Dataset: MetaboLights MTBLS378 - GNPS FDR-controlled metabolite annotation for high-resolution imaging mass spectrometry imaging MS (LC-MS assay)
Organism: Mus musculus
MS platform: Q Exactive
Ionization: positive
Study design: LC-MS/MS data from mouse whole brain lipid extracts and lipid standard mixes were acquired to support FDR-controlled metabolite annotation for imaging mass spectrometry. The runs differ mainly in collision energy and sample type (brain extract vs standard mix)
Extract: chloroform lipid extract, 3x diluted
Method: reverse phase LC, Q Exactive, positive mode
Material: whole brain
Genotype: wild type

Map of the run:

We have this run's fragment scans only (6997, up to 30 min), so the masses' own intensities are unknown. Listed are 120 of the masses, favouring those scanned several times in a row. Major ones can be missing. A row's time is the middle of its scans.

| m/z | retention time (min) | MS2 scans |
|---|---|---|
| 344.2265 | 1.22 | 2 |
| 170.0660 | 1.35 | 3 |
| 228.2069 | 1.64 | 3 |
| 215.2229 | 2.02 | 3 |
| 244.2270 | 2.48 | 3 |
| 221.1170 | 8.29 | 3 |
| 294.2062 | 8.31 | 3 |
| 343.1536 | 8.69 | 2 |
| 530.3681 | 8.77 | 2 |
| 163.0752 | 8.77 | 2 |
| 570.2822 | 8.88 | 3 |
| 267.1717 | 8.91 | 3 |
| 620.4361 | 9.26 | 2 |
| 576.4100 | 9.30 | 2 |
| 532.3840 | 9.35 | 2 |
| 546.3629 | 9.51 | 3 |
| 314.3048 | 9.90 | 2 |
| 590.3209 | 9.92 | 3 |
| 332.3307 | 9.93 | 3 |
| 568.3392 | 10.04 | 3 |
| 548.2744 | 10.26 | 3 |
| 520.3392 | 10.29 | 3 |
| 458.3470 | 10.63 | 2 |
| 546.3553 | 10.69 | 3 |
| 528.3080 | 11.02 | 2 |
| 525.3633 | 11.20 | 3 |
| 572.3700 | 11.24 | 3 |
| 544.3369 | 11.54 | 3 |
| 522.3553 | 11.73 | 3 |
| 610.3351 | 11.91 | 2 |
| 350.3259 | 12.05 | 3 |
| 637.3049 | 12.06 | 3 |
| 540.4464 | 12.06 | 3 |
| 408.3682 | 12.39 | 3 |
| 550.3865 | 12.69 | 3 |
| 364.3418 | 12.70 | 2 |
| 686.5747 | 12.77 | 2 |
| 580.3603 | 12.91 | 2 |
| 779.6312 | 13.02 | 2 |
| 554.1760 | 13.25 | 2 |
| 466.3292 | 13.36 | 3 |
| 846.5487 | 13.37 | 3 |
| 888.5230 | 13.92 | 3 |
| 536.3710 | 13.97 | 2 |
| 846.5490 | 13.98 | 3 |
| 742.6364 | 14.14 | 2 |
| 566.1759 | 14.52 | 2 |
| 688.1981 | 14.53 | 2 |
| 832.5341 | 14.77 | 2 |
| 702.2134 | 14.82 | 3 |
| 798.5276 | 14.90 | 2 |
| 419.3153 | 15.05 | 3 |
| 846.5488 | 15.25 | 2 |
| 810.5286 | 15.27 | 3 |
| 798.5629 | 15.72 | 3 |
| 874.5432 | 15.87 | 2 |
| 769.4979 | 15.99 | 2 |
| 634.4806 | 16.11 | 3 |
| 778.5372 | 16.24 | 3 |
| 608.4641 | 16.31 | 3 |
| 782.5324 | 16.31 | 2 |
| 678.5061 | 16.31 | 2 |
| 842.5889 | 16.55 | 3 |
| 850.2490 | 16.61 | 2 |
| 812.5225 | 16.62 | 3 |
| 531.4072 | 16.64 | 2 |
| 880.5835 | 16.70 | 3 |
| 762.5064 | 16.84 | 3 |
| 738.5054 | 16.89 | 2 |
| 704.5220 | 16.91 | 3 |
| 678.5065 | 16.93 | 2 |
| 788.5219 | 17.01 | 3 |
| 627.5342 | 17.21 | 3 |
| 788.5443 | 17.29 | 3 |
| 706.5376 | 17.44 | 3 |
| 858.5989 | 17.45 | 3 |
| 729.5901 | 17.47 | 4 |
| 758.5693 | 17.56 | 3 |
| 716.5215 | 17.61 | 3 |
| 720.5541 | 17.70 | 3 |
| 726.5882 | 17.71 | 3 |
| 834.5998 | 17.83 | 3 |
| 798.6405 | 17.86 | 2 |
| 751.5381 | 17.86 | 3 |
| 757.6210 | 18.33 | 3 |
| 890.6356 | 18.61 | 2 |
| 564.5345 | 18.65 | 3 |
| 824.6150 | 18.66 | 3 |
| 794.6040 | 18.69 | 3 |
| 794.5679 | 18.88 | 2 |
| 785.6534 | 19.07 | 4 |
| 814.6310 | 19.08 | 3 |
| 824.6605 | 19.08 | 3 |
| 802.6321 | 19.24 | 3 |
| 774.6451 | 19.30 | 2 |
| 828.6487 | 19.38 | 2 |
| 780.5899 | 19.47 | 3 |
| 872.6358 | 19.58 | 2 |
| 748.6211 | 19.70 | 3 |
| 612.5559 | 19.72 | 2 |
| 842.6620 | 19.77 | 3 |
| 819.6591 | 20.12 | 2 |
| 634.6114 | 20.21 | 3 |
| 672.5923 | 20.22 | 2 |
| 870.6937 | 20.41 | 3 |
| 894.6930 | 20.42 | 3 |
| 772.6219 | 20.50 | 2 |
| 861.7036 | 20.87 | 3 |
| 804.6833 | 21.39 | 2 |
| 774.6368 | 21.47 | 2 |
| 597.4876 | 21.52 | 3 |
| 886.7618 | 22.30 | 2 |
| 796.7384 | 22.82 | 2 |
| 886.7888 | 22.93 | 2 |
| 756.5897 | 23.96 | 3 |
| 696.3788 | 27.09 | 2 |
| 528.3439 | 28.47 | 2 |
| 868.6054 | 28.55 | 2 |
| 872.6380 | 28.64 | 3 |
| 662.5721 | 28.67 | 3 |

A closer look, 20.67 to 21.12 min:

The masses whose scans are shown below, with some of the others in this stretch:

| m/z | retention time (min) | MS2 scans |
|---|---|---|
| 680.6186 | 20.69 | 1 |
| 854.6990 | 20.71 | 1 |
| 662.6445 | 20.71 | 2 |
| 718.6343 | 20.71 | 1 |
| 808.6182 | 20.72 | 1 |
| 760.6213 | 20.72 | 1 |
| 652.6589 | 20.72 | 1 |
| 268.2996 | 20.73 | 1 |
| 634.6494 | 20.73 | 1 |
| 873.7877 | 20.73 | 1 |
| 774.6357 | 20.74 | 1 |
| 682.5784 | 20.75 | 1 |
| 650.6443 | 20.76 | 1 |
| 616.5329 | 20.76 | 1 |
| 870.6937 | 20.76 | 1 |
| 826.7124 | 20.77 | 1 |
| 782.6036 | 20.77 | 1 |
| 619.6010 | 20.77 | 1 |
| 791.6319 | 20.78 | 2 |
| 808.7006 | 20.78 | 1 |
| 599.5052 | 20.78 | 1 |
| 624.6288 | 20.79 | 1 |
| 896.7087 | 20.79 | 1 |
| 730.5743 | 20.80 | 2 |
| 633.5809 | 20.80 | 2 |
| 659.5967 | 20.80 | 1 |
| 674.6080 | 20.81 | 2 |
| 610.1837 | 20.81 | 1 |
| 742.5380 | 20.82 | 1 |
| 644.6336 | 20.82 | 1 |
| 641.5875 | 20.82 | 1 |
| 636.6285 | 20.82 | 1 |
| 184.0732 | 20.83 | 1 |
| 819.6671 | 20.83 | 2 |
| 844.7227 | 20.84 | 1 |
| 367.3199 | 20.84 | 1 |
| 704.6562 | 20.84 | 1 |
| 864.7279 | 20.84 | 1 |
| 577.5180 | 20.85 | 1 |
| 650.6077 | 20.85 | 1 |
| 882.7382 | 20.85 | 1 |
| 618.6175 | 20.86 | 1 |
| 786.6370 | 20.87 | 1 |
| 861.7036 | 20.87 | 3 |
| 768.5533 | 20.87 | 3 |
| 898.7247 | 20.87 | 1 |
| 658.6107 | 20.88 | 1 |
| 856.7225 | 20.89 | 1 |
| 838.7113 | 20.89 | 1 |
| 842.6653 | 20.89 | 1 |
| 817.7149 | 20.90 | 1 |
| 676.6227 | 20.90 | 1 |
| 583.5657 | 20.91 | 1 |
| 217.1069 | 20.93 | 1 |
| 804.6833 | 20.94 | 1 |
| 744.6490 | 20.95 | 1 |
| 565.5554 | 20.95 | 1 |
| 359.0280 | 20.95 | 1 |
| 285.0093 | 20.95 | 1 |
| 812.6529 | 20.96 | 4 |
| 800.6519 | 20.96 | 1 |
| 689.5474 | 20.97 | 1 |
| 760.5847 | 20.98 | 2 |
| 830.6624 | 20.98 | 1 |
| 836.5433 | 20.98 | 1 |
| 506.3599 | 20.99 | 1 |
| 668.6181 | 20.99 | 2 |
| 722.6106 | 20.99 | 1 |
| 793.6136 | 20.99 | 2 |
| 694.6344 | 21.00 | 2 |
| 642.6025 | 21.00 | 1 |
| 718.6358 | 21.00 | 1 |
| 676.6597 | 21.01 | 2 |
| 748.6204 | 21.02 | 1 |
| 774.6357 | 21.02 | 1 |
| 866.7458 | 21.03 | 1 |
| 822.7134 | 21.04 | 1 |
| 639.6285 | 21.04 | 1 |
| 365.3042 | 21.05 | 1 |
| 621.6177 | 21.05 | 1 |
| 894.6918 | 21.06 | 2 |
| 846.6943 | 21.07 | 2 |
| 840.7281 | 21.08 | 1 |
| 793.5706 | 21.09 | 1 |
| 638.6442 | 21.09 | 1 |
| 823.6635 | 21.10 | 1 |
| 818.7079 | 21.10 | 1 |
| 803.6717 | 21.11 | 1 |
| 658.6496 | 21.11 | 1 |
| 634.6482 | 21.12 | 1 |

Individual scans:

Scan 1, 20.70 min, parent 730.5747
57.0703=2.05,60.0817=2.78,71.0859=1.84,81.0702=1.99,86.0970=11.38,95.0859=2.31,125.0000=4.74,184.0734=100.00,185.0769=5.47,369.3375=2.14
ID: The ion is C41H81NO7P+. Class: Glycerophospholipids.
Peak assignments: 125.0000: C2H6O4P+ | 86.0970: C5H12N+

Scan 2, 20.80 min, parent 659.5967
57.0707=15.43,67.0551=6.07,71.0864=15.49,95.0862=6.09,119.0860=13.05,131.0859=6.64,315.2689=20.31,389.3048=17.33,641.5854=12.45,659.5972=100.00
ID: Tentative composition C43H79O4+.
Peak assignments: 659.5972: C43H79O4+ precursor | 315.2689: C22H35O+ | 131.0859: C10H11+ | 119.0860: C9H11+ | 95.0862: C7H11+ | 71.0864: C5H11+ | 67.0551: C5H7+ | 57.0707: C4H9+

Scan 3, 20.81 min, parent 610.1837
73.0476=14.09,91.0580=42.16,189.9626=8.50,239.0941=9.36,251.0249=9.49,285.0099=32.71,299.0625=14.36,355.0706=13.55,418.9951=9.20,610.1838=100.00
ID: Reads as siloxane background ion.

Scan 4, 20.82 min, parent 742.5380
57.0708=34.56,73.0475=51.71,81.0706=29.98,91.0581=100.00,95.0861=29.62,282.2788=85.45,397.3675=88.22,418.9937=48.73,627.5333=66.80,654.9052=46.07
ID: Tentative composition C41H77NO8P+.

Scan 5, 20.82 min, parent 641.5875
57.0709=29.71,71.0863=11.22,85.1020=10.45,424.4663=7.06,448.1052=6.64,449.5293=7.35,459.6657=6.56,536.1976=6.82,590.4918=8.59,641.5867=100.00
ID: Fragments with one fitting formula: 85.1020 C6H13+, 71.0863 C5H11+.

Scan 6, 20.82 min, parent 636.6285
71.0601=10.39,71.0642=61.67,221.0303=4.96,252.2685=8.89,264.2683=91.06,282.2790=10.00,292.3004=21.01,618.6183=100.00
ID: Cer 18:1;O2/23:0, C41H81NO3, [M+H]+; ceramide by its class-specific fragments.
Peak assignments: 618.6183: C41H80NO2+ (H2O lost) | 292.3004: C20H38N+

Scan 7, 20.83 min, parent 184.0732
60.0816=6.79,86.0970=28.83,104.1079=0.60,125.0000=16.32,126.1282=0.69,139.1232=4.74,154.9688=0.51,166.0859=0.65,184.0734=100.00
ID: The ion is C5H15NO4P+. Possibly formed in the source.
Peak assignments: 125.0000: C2H6O4P+ (C3H9N lost) | 86.0970: C5H12N+ (H3PO4 lost) | 60.0816: C3H10N+

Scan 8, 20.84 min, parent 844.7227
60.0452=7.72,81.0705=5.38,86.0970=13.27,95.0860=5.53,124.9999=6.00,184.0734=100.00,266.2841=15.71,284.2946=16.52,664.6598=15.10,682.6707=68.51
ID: Neutral losses: C6H10O5 to 682.6707. Fragments with one fitting formula: 95.0860 C7H11+, 86.0970 C5H12N+, 81.0705 C6H9+, 60.0452 C2H6NO+.

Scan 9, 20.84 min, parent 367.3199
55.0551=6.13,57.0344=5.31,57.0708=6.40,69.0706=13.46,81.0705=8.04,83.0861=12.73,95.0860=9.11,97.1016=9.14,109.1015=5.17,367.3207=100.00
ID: The ion is C23H43O3+. Class: Glycerolipids.
Peak assignments: 367.3207: C23H43O3+ precursor | 109.1015: C8H13+ | 97.1016: C7H13+ | 95.0860: C7H11+ | 83.0861: C6H11+ | 81.0705: C6H9+ | 69.0706: C5H9+ | 57.0708: C4H9+ | 57.0344: C3H5O+ | 55.0551: C4H7+

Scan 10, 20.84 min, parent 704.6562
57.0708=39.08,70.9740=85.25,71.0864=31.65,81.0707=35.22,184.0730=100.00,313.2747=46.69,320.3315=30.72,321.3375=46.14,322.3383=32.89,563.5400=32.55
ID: Fragments with one fitting formula: 81.0707 C6H9+, 71.0864 C5H11+, 57.0708 C4H9+.

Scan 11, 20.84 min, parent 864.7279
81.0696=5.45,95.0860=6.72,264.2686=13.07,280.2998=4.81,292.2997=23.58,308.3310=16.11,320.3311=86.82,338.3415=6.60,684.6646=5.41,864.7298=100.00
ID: Tentative composition C52H98NO8+. This ion alone may not settle the call.
Peak assignments: 864.7298: C52H98NO8+ precursor | 320.3311: C22H42N+ | 264.2686: C18H34N+ | 95.0860: C7H11+ | 81.0696: C6H9+

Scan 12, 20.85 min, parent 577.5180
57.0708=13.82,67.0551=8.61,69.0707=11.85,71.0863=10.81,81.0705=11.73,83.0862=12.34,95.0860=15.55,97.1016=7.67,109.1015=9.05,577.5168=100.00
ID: C37H70O5, seen as [M+H-H2O]+: DG 34:1. Compound class: diacylglycerol.
Peak assignments: 577.5168: C37H69O4+ precursor | 109.1015: C8H13+ | 97.1016: C7H13+ | 95.0860: C7H11+ | 83.0862: C6H11+ | 81.0705: C6H9+ | 71.0863: C5H11+ | 69.0707: C5H9+ | 67.0551: C5H7+ | 57.0708: C4H9+

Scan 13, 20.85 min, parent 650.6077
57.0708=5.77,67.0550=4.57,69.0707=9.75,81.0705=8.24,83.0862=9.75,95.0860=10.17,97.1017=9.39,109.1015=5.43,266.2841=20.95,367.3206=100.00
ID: Tentative composition C41H80NO4+.
Peak assignments: 367.3206: C23H43O3+ | 109.1015: C8H13+ | 97.1017: C7H13+ | 95.0860: C7H11+ | 83.0862: C6H11+ | 81.0705: C6H9+ | 69.0707: C5H9+ | 67.0550: C5H7+ | 57.0708: C4H9+

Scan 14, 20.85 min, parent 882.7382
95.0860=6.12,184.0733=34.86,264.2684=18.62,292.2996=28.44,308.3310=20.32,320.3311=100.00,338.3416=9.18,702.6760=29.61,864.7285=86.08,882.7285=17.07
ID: Neutral losses: C6H12O6 to 702.6760. Fragments with one fitting formula: 95.0860 C7H11+.

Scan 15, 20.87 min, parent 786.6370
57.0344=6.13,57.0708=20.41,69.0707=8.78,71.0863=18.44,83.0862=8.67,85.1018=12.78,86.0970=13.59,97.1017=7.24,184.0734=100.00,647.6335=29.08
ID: Tentative composition C45H89NO7P+. Class: Glycerophospholipids.
Peak assignments: 97.1017: C7H13+ | 86.0970: C5H12N+ | 85.1018: C6H13+ | 83.0862: C6H11+ | 71.0863: C5H11+ | 69.0707: C5H9+ | 57.0708: C4H9+ | 57.0344: C3H5O+

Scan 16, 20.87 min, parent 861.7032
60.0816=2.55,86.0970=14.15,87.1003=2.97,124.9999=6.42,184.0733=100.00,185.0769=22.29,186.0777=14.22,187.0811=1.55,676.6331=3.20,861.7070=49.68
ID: C48H98N2O8P+; most likely C48H94NO8P as [M+NH4]+. No structure assigned.
Peak assignments: 861.7070: C48H98N2O8P+ precursor | 124.9999: C2H6O4P+ | 86.0970: C5H12N+

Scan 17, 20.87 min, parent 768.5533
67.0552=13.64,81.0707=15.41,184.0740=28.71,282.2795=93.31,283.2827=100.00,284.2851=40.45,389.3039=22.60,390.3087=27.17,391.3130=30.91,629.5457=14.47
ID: C43H79NO8P+; most likely C43H78NO8P as [M+H]+. No structure assigned. Class: Glycerophospholipids.
Peak assignments: 282.2795: C18H36NO+ | 81.0707: C6H9+ | 67.0552: C5H7+
Ranked candidates: CCCCCC=CCC=CCC=CCC=CCCCCCC(=O)OCC(O)COP(=O)(O)OCCNC(=O)CCCCCCCCCCCCCCC as [M+H]+ 38% | CCC=CCC=CCC=CCCCCCCCC(=O)OC(COC(=O)CCCCCCCCCC=CCC=CCCCCC)COP(=O)(O)OCC as [M+NH4]+ 6% | CCC=CCC=CCC=CCCCCCC(=O)NCCOP(=O)(O)OCC(O)COC(=O)CCCCCCCCCCCC=CCCCCCCCC as [M+H]+ 4% | CCC=CCC=CCC=CCCCCCCCC(=O)OC(COC(=O)CCCCCCCCCC=CCC=CCCCCCC)COP(=O)(O)OC as [M+NH4]+ 4% | not listed 48%

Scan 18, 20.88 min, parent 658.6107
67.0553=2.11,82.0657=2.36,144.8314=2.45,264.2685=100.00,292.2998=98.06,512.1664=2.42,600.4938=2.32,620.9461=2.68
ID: Appears at about the same time as scan 6, and together they fit one molecule, C41H81NO3, as [M+H]+ there and [M+Na]+ here. The ion is then C41H81NNaO3+.

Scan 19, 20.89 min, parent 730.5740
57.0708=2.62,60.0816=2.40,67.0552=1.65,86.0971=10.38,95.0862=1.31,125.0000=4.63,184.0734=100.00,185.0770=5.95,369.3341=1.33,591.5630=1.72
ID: The ion is C41H81NO7P+. Class: Glycerophospholipids.
Peak assignments: 125.0000: C2H6O4P+ | 86.0971: C5H12N+

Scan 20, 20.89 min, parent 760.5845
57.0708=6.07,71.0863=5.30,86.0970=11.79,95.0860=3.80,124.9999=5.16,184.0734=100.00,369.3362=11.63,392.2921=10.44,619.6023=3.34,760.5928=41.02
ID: Level 3: PC 34:1 | C42H82NO8P | [M+H]+.
Peak assignments: 760.5928: C42H83NO8P+ precursor | 392.2921: C24H40O4+• | 124.9999: C2H6O4P+ | 86.0970: C5H12N+ | 71.0863: C5H11+ | 57.0708: C4H9+

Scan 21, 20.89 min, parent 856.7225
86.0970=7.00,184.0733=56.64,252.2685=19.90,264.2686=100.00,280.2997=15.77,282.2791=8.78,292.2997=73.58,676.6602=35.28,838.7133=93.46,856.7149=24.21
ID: Neutral losses: H2O to 838.7133, C6H12O6 to 676.6602. Fragments with one fitting formula: 86.0970 C5H12N+.

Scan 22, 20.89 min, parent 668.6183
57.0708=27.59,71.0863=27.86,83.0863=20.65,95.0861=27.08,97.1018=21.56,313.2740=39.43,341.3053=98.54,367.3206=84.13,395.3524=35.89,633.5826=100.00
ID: diacylglycerol; DG 38:1; C41H78O5; [M+NH4]+.
Peak assignments: 633.5826: C41H77O4+ (H2O + NH3 lost) | 395.3524: C25H47O3+ | 341.3053: C21H41O3+ | 313.2740: C19H37O3+ | 97.1018: C7H13+ | 95.0861: C7H11+ | 83.0863: C6H11+ | 71.0863: C5H11+ | 57.0708: C4H9+

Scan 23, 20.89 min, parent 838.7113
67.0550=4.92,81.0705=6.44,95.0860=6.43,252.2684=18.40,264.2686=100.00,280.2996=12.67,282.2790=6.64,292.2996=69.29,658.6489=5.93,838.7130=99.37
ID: HexCer 44:2;O2, C50H95NO8, [M+H]+; hexosylceramide by its class-specific fragments.
Peak assignments: 838.7130: C50H96NO8+ precursor | 264.2686: C18H34N+ | 95.0860: C7H11+ | 81.0705: C6H9+ | 67.0550: C5H7+

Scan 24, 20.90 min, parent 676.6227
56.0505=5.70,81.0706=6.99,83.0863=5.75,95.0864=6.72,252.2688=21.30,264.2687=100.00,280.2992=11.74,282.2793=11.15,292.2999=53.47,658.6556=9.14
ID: The ion is C43H82NO4+. This ion alone may not settle the call.
Peak assignments: 292.2999: C20H38N+ | 282.2793: C18H36NO+ | 264.2687: C18H34N+ | 252.2688: C17H34N+ | 95.0864: C7H11+ | 83.0863: C6H11+ | 81.0706: C6H9+ | 56.0505: C3H6N+

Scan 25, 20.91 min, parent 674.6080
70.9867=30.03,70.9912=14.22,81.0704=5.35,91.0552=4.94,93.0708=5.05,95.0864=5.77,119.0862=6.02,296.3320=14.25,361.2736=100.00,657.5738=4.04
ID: Tentative composition C43H80NO4+.

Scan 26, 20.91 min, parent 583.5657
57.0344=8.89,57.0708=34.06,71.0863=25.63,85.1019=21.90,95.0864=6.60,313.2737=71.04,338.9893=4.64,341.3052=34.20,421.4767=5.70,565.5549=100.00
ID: The ion is C37H75O4+. Class: Glycerolipids.
Peak assignments: 421.4767: C30H61+ | 341.3052: C21H41O3+ | 313.2737: C19H37O3+ | 95.0864: C7H11+ | 85.1019: C6H13+ | 71.0863: C5H11+ | 57.0708: C4H9+ | 57.0344: C3H5O+

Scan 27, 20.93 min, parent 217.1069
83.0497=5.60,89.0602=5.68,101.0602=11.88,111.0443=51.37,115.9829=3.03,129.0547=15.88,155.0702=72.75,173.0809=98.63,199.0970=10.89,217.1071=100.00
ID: Tentatively Lactone G (AA-DEG), O=C1CCCCC(=O)OCCOCCO1 (C10H16O5, [M+H]+).
Peak assignments: 217.1071: C10H17O5+ precursor | 199.0970: C10H15O4+ (H2O lost) | 173.0809: C8H13O4+ (C2H4O lost) | 155.0702: C8H11O3+ (C2H6O2 lost) | 129.0547: C6H9O3+ (C4H8O2 lost) | 111.0443: C6H7O2+ | 101.0602: C5H9O2+ | 89.0602: C4H9O2+ | 83.0497: C5H7O+
Ranked candidates for C10H16O5 [M+H]+: Lactone G (AA-DEG), O=C1CCCCC(=O)OCCOCCO1 61% | not listed 39%

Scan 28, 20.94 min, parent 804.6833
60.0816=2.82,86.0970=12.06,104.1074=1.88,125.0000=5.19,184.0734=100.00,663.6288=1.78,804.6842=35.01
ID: Lipid: PC O-38:0 (C46H94NO7P, [M+H]+).
Peak assignments: 804.6842: C46H95NO7P+ precursor | 125.0000: C2H6O4P+ | 86.0970: C5H12N+

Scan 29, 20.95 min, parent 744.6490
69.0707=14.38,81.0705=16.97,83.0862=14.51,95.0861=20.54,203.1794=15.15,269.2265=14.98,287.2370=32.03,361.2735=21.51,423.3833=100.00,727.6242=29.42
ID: Level 3: DG 20:4_24:1 | C47H82O5 | [M+NH4]+.
Peak assignments: 727.6242: C47H83O5+ (NH3 lost) | 423.3833: C27H51O3+ | 287.2370: C20H31O+ | 269.2265: C20H29+ | 203.1794: C15H23+ | 95.0861: C7H11+ | 83.0862: C6H11+ | 81.0705: C6H9+ | 69.0707: C5H9+

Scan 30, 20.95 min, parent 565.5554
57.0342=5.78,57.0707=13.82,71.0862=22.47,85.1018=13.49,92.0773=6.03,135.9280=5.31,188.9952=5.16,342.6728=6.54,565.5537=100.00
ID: Tentative formulas, best first: C37H73O3+ 0.73. The first would be C37H72O3 as [M+H]+. Assuming C37H73O3+: peaks explained: 85.1018 C6H13+, 71.0862 C5H11+, 57.0707 C4H9+, 57.0342 C3H5O+.

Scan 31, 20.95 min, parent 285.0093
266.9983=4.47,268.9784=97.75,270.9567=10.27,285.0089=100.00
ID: Reads as inorganic or metal-containing ion.

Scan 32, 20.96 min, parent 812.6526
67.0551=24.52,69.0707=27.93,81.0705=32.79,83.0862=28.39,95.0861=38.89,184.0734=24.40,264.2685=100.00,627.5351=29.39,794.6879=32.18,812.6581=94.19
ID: Tentative composition C47H91NO7P+.
Peak assignments: 812.6581: C47H91NO7P+ precursor | 264.2685: C18H34N+ | 95.0861: C7H11+ | 83.0862: C6H11+ | 81.0705: C6H9+ | 69.0707: C5H9+ | 67.0551: C5H7+

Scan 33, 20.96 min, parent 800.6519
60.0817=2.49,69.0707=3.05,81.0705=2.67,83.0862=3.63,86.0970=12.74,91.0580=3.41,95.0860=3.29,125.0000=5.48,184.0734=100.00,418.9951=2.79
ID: Lipid: PC O-38:2 (C46H90NO7P, [M+H]+).
Peak assignments: 125.0000: C2H6O4P+ | 86.0970: C5H12N+

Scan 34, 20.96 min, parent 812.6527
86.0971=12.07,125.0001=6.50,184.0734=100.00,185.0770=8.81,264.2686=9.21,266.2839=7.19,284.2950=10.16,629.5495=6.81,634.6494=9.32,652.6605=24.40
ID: Tentative composition C47H91NO7P+. Class: Glycerophospholipids.
Peak assignments: 652.6605: C42H86NO3+ | 284.2950: C18H38NO+ | 264.2686: C18H34N+ | 125.0001: C2H6O4P+ | 86.0971: C5H12N+

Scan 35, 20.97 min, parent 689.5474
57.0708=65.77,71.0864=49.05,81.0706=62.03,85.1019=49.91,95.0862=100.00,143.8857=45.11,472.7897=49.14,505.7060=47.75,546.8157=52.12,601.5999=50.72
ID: Elutes with scan 22, and the two masses fit one molecule, C41H78O5, as [M+NH4]+ there and [M+K]+ here. So this ion is probably C41H78KO5+.
Peak assignments: 95.0862: C7H11+ | 85.1019: C6H13+ | 81.0706: C6H9+ | 71.0864: C5H11+ | 57.0708: C4H9+

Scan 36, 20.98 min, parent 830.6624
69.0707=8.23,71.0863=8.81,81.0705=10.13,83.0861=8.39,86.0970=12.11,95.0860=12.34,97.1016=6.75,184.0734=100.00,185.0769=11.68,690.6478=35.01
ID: Fragments are those of a phosphatidylcholine. Mass fits PC 39:1, C47H92NO8P, as [M+H]+. Only the total of carbons and double bonds is known.
Peak assignments: 97.1016: C7H13+ | 95.0860: C7H11+ | 86.0970: C5H12N+ | 83.0861: C6H11+ | 81.0705: C6H9+ | 71.0863: C5H11+ | 69.0707: C5H9+

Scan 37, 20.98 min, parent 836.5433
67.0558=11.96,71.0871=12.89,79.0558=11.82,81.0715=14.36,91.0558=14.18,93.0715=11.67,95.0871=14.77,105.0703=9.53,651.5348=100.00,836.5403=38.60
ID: Lipid: PS 40:6 (C46H78NO10P, [M+H]+).
Peak assignments: 836.5403: C46H79NO10P+ precursor | 105.0703: C8H9+

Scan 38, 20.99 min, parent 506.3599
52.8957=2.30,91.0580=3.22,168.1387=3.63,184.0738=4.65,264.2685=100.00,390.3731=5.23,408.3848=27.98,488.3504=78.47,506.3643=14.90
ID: Probably CerP 26:1;O2, C26H52NO6P, as [M+H]+.
Peak assignments: 506.3643: C26H53NO6P+ precursor | 488.3504: C26H51NO5P+ (H2O lost) | 408.3848: C26H50NO2+ (H3PO4 lost) | 264.2685: C18H34N+

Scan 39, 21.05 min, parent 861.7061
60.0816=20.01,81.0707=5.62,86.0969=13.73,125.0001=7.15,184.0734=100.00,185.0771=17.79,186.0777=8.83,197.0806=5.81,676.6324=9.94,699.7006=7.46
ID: C48H98N2O8P+; most likely C48H94NO8P as [M+NH4]+. No structure assigned.
Peak assignments: 699.7006: C43H91N2O4+ | 125.0001: C2H6O4P+ | 86.0969: C5H12N+ | 81.0707: C6H9+ | 60.0816: C3H10N+

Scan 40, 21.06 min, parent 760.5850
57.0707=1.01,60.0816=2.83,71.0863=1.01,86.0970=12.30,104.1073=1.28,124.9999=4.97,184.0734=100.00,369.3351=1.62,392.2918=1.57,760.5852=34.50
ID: phosphatidylcholine; PC 34:1; C42H82NO8P; [M+H]+. Sum composition; the individual chains are not resolved.
Peak assignments: 760.5852: C42H83NO8P+ precursor | 124.9999: C2H6O4P+ | 86.0970: C5H12N+

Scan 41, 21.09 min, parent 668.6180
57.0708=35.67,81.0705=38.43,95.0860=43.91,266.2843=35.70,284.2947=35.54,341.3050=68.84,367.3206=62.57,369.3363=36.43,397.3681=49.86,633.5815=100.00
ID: The ion is C41H82NO5+. Class: Glycerolipids.
Peak assignments: 633.5815: C41H77O4+ (H2O + NH3 lost) | 397.3681: C25H49O3+ | 369.3363: C23H45O3+ | 367.3206: C23H43O3+ | 341.3050: C21H41O3+ | 266.2843: C18H36N+ | 95.0860: C7H11+ | 81.0705: C6H9+ | 57.0708: C4H9+

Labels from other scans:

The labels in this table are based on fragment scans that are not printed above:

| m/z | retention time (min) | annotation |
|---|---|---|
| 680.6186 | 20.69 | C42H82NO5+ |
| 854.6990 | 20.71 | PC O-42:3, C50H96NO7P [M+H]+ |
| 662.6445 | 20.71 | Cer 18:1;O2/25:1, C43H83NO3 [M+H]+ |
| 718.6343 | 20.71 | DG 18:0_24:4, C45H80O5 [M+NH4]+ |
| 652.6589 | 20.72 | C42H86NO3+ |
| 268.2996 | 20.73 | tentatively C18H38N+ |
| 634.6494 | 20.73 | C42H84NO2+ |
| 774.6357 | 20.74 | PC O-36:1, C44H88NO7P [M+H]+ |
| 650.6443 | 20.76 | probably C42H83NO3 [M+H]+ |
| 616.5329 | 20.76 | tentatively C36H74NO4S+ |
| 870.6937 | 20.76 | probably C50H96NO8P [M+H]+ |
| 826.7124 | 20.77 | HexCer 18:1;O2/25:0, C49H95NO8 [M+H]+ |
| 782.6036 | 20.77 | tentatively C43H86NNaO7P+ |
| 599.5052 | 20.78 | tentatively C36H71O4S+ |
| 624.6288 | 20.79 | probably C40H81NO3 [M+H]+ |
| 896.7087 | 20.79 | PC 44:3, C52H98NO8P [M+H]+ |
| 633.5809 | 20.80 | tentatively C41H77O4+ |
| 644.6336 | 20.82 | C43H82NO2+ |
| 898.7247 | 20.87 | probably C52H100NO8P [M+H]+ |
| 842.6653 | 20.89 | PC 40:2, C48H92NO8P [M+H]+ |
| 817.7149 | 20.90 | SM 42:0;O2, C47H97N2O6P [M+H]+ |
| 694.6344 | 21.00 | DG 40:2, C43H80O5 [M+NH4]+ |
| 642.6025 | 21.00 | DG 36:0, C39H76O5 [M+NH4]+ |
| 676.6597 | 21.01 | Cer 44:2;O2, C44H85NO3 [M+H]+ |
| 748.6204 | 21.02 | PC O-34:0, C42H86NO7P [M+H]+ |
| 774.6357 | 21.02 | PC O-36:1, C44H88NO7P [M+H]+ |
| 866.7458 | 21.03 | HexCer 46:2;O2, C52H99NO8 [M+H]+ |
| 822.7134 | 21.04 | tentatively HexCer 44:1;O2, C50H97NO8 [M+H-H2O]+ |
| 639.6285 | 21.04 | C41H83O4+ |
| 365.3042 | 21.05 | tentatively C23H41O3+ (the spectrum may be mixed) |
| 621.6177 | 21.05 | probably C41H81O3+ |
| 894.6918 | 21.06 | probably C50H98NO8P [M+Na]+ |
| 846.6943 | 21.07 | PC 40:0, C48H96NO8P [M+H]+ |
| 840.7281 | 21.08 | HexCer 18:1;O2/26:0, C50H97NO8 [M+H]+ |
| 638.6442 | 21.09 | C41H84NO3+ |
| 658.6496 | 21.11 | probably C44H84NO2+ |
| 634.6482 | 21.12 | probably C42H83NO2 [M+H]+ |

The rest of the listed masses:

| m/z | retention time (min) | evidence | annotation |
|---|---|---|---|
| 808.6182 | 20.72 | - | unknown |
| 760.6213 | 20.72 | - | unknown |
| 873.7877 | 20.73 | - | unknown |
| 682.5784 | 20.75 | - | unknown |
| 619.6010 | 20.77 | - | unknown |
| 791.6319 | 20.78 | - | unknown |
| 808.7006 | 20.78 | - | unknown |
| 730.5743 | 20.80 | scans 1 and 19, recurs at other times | C41H81NO7P+ (perhaps background, or a peak's tail) |
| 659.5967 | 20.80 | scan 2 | tentatively C43H79O4+ |
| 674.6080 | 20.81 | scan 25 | tentatively C43H80NO4+ |
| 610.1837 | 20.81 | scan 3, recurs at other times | probably a siloxane background ion (perhaps background, or a peak's tail) |
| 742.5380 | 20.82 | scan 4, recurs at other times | tentatively C41H77NO8P+ (perhaps background, or a peak's tail) |
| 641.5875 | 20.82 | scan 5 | unknown |
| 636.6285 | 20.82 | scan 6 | Cer 18:1;O2/23:0, C41H81NO3 [M+H]+ |
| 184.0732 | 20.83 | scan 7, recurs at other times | C5H15NO4P+ (perhaps background, or a peak's tail) |
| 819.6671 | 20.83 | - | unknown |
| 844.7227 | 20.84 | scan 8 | unknown |
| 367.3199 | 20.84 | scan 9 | C23H43O3+ |
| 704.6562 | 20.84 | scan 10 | unknown |
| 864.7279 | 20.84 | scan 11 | tentatively C52H98NO8+ |
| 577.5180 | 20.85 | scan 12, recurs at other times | putatively DG 34:1, C37H70O5 [M+H-H2O]+ (perhaps background, or a peak's tail) |
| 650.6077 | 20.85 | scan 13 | tentatively C41H80NO4+ |
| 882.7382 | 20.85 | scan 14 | unknown |
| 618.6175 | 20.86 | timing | probably [M+H-H2O]+ of the molecule that gives 636.6285 (Cer 18:1;O2/23:0) |
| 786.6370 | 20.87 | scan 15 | tentatively C45H89NO7P+ |
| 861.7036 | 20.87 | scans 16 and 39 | probably C48H94NO8P [M+NH4]+ |
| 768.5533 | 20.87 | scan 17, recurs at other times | probably C43H78NO8P [M+H]+ (perhaps background, or a peak's tail) |
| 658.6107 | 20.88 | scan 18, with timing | probably [M+Na]+ of the molecule that gives 636.6285 (Cer 18:1;O2/23:0) |
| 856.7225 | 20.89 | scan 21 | unknown |
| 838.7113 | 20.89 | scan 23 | HexCer 44:2;O2, C50H95NO8 [M+H]+ |
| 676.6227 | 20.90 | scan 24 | probably C43H82NO4+ |
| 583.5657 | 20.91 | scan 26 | C37H75O4+ |
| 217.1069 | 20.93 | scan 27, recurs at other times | tentatively Lactone G (AA-DEG), C10H16O5 [M+H]+, usually a lab contaminant (perhaps background, or a peak's tail) |
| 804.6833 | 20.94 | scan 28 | PC O-38:0, C46H94NO7P [M+H]+ |
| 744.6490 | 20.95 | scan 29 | DG 20:4_24:1, C47H82O5 [M+NH4]+ |
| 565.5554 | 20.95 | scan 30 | unknown |
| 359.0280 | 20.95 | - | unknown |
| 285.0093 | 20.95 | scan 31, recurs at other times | probably an inorganic or metal-containing ion (perhaps background, or a peak's tail) |
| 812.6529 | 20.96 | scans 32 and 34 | tentatively C47H91NO7P+ |
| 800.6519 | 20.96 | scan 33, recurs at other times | PC O-38:2, C46H90NO7P [M+H]+ (perhaps background, or a peak's tail) |
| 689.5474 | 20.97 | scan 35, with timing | probably [M+K]+ of the molecule that gives 668.6181 (DG 38:1) |
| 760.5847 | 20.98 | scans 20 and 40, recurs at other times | PC 34:1, C42H82NO8P [M+H]+ (perhaps background, or a peak's tail) |
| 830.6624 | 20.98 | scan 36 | PC 39:1, C47H92NO8P [M+H]+ |
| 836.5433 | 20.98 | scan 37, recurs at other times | PS 40:6, C46H78NO10P [M+H]+ (perhaps background, or a peak's tail) |
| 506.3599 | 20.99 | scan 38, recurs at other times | likely CerP 26:1;O2, C26H52NO6P [M+H]+, often an added standard (perhaps background, or a peak's tail) |
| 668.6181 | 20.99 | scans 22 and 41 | DG 38:1, C41H78O5 [M+NH4]+ |
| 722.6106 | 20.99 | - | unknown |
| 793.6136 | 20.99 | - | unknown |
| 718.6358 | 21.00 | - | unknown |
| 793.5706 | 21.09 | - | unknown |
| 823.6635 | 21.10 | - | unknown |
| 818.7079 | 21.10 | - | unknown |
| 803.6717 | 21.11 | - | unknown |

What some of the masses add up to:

- At 20.82 min, 3 masses probably come from one molecule, Cer 18:1;O2/23:0 (C41H81NO3): 636.6285 [M+H]+, 658.6107 [M+Na]+ and 618.6175 [M+H-H2O]+.
- At 20.99 min, 2 masses probably come from one molecule, DG 38:1 (C41H78O5): 668.6181 [M+NH4]+ and 689.5474 [M+K]+.